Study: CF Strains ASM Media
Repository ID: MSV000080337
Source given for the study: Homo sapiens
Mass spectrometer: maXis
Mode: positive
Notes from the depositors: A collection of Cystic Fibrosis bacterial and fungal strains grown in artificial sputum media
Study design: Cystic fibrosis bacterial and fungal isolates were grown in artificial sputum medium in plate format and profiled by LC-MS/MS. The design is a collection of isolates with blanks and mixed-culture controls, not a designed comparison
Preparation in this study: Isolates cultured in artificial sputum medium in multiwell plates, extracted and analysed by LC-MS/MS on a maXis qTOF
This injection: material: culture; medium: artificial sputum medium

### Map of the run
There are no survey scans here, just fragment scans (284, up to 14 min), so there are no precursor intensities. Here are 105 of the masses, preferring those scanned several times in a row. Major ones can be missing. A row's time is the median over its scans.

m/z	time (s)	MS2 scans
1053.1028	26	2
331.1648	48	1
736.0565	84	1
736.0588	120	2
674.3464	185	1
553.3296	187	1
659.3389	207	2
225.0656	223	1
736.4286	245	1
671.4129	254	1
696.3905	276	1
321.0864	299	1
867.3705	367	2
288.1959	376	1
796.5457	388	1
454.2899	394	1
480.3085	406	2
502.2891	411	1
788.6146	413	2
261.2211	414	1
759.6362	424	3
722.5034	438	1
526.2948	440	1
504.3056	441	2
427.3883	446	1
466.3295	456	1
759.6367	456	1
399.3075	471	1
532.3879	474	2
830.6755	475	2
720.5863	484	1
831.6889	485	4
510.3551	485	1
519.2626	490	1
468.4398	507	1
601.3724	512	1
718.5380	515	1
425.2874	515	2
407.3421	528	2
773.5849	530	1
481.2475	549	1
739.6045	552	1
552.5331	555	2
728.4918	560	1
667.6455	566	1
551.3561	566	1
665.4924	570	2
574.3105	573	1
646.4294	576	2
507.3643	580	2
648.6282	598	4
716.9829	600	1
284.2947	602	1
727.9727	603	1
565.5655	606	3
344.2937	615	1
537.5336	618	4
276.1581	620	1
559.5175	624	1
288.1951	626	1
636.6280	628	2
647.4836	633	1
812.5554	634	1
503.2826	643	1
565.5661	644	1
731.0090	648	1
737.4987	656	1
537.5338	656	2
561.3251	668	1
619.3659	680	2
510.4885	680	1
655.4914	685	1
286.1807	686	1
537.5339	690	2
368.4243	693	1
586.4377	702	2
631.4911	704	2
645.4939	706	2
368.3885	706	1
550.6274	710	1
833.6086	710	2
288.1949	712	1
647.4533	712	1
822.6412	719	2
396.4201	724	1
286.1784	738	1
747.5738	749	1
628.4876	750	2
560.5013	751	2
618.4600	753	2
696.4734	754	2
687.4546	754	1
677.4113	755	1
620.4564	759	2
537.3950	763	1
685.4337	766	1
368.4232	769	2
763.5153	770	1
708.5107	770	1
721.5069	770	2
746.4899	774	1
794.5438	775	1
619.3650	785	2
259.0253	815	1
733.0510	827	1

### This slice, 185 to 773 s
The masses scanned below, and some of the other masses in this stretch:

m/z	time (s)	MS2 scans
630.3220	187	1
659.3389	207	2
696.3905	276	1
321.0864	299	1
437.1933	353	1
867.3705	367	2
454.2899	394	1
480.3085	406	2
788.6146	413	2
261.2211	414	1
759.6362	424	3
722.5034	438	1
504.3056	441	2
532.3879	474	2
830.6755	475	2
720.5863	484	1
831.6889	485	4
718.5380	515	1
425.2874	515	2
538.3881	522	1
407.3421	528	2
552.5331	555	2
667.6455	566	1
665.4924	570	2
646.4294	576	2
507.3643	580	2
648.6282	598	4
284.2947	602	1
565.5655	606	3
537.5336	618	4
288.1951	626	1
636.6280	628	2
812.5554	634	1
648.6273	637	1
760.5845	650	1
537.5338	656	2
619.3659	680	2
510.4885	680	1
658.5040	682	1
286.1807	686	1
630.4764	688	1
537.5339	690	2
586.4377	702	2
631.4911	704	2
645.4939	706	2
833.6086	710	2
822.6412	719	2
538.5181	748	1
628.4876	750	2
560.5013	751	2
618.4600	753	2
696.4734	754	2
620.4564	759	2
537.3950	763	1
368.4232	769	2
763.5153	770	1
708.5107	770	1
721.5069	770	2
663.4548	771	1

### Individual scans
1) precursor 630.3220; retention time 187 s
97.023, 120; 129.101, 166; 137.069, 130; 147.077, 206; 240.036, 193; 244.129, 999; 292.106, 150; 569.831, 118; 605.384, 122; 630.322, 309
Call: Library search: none. Formula: undetermined.

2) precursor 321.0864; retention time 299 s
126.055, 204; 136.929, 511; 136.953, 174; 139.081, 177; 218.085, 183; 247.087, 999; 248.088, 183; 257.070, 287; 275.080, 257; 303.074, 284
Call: Tentative composition C18H13N2O4+.

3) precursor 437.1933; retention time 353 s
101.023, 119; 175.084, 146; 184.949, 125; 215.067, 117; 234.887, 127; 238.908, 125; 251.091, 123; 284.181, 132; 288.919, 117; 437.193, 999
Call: Tentative composition C24H30NaO6+. This scan alone may not settle the call. Some main peaks are unassigned, so the spectrum may be mixed.

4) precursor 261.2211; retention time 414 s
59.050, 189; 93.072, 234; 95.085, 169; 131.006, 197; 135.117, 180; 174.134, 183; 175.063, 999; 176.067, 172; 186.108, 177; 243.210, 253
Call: Tentative composition C18H29O+. Some main peaks are unassigned, so the spectrum may be mixed.

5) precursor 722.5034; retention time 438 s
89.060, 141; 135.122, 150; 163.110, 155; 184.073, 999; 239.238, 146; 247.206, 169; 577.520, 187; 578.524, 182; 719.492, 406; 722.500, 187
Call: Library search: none. Formula: undetermined. By mass alone: 89.060 C4H9O2+.

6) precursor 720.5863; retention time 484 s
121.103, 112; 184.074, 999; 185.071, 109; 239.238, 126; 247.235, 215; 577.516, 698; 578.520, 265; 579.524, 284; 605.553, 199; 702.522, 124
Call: [M+H]+ of PC O-32:0, C40H82NO7P (rule-based lipid annotation).
Annotated peaks: 239.238 = C16H31O+ | 605.553 = C39H73O4+

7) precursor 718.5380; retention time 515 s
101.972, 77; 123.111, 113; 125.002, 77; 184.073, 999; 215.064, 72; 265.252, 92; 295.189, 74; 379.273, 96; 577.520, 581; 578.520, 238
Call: The ion is C39H77NO8P+.
Annotated peaks: 184.073 = C5H15NO4P+ | 265.252 = C18H33O+ | 295.189 = C17H27O4+ | 577.520 = C37H69O4+

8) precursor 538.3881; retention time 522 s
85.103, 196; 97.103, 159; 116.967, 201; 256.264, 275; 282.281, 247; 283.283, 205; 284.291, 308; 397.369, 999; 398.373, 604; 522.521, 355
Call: Lipid: LPE 22:0 (C27H56NO7P, [M+H]+).
Annotated peaks: 256.264 = C16H34NO+ | 282.281 = C18H36NO+ | 397.369 = C25H49O3+

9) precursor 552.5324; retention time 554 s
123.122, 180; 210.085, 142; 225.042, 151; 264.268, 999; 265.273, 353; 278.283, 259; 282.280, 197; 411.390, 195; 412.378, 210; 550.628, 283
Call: Level 3: Cer 18:1;O2/17:0 | C35H69NO3 | [M+H]+. Double-bond positions are not determined.
Annotated peaks: 264.268 = C18H34N+ | 278.283 = C19H36N+ | 282.280 = C18H36NO+ | 412.378 = C25H50NO3+

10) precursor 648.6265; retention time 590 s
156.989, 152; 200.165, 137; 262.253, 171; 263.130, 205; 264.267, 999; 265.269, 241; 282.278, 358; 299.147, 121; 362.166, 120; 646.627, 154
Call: [M+H]+ of Cer 18:1;O2/24:1, C42H81NO3 (rule-based lipid annotation).
Annotated peaks: 200.165 = C11H22NO2+ | 262.253 = C18H32N+ | 264.267 = C18H34N+ | 282.278 = C18H36NO+

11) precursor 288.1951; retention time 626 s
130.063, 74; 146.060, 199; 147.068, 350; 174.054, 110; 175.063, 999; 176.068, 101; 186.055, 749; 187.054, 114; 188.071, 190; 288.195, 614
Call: The ion is C18H26NO2+. Likely class: Quinolines and derivatives.
Annotated peaks: 146.060 = C9H8NO+ | 174.054 = C10H8NO2+ | 188.071 = C11H10NO2+ | 288.195 = precursor

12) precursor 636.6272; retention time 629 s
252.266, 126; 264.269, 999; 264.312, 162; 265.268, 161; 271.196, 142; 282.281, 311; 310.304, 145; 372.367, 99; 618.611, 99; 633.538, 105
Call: ceramide; Cer 18:1;O2/23:0; C41H81NO3; [M+H]+. Double-bond positions are not determined.
Annotated peaks: 264.269 = C18H34N+ | 282.281 = C18H36NO+

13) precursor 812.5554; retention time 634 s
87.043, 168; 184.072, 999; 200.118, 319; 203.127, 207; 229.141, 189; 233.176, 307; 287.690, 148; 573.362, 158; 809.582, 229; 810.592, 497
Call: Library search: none. Formula: undetermined. By mass alone: 87.043 C4H7O2+.

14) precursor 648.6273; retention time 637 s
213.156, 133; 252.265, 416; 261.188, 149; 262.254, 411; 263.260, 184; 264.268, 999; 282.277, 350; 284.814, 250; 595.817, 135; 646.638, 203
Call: ceramide; Cer 42:2;O2; C42H81NO3; [M+H]+.
Annotated peaks: 262.254 = C18H32N+ | 264.268 = C18H34N+ | 282.277 = C18H36NO+

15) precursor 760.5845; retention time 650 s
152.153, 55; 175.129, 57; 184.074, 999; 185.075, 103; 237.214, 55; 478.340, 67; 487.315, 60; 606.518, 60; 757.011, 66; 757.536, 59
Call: PC 34:1, C42H82NO8P, [M+H]+; phosphatidylcholine by its class-specific fragments.
Annotated peaks: 184.074 = C5H15NO4P+ | 606.518 = C34H73NO5P+

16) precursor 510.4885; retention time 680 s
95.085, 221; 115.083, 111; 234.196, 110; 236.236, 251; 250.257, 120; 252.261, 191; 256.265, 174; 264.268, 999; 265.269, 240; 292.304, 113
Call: ceramide; Cer 18:1;O2/14:0; C32H63NO3; [M+H]+.
Annotated peaks: 95.085 = C7H11+ | 236.236 = C16H30N+ | 256.265 = C16H34NO+ | 264.268 = C18H34N+

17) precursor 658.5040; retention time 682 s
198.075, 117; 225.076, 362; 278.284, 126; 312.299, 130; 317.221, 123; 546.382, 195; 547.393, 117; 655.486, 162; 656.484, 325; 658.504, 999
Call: Tentative composition C38H69NNaO6+. This ion alone may not settle the call.

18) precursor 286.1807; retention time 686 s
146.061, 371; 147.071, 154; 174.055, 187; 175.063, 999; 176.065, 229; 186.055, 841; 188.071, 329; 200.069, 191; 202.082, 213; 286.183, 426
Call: Likely formula C18H23NO2 ([M+H]+, ion C18H24NO2+). Likely class: Quinolines and derivatives.
Annotated peaks: 146.061 = C9H8NO+ | 174.055 = C10H8NO2+ | 186.055 = C11H8NO2+ | 188.071 = C11H10NO2+ | 200.069 = C12H10NO2+ | 286.183 = precursor

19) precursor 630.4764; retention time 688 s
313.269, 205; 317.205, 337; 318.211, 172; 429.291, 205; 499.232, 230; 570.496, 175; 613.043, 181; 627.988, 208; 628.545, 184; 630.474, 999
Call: Tentative composition C37H66NaO6+. What was isolated is the M+1 isotope of that ion.

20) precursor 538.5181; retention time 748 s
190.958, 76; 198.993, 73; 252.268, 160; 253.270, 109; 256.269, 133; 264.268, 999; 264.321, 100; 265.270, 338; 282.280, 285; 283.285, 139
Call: Cer 18:1;O2/16:0, C34H67NO3, [M+H]+; ceramide by its class-specific fragments.
Annotated peaks: 252.268 = C17H34N+ | 264.268 = C18H34N+ | 282.280 = C18H36NO+

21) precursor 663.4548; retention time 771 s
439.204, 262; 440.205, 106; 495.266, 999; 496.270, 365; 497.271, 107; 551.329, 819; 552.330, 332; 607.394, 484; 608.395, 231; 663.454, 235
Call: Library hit: Tris(2,4-di-tert-butylphenyl)phosphate; C42H63O4P; [M+H]+; CC(C)(C)c1ccc(OP(=O)(Oc2ccc(C(C)(C)C)cc2C(C)(C)C)Oc2ccc(C(C)(C)C)cc2C(C)(C)C)c(C(C)(C)C)c1.
Annotated peaks: 439.204 = C26H32O4P+ | 495.266 = C30H40O4P+ | 551.329 = C34H48O4P+ | 607.394 = C38H56O4P+ | 663.454 = precursor

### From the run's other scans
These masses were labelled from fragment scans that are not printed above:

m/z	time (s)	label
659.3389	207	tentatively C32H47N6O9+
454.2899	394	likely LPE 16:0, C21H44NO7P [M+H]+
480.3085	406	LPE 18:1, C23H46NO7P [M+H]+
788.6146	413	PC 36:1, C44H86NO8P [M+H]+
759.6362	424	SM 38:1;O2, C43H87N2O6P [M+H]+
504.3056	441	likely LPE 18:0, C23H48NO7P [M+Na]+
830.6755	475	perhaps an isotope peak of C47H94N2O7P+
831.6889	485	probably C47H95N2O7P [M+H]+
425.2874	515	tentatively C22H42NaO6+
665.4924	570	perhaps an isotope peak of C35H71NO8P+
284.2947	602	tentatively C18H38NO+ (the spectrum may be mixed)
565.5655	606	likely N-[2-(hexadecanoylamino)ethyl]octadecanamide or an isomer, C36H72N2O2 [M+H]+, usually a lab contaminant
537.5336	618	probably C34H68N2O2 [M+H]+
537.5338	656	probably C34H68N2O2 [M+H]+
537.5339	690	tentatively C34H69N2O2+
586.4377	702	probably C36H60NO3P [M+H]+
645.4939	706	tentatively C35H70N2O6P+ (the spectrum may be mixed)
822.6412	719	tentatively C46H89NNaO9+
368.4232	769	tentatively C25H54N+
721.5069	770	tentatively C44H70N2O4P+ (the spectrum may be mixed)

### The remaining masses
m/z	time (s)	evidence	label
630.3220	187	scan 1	unlabelled
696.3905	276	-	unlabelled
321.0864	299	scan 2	tentatively C18H13N2O4+
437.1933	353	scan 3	tentatively C24H30NaO6+ (the spectrum may be mixed)
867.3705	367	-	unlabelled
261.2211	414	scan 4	tentatively C18H29O+ (the spectrum may be mixed)
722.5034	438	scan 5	unlabelled
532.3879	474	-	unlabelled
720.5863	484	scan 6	PC O-32:0, C40H82NO7P [M+H]+
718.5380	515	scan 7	C39H77NO8P+
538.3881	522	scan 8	LPE 22:0, C27H56NO7P [M+H]+
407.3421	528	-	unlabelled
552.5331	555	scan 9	Cer 18:1;O2/17:0, C35H69NO3 [M+H]+
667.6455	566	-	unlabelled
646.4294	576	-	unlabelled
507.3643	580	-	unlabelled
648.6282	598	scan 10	Cer 18:1;O2/24:1, C42H81NO3 [M+H]+
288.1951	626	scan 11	C18H26NO2+
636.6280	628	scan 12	Cer 18:1;O2/23:0, C41H81NO3 [M+H]+
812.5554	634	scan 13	unlabelled
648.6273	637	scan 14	Cer 42:2;O2, C42H81NO3 [M+H]+
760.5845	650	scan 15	PC 34:1, C42H82NO8P [M+H]+
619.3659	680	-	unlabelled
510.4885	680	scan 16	Cer 18:1;O2/14:0, C32H63NO3 [M+H]+
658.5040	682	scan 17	tentatively C38H69NNaO6+
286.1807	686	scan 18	probably C18H23NO2 [M+H]+
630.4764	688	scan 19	perhaps an isotope peak of C37H66NaO6+
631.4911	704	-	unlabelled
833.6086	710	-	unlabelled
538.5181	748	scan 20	Cer 18:1;O2/16:0, C34H67NO3 [M+H]+
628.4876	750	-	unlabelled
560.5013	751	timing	probably [M+Na]+ of the molecule that gives 538.5181 (Cer 18:1;O2/16:0)
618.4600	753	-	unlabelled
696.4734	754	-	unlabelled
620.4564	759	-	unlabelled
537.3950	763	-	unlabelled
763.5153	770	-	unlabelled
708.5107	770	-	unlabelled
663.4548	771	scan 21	putatively Tris(2,4-di-tert-butylphenyl)phosphate, C42H63O4P [M+H]+, usually a lab contaminant

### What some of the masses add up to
- At 748 s, 2 masses probably come from one molecule, Cer 18:1;O2/16:0 (C34H67NO3): 538.5181 [M+H]+ and 560.5013 [M+Na]+.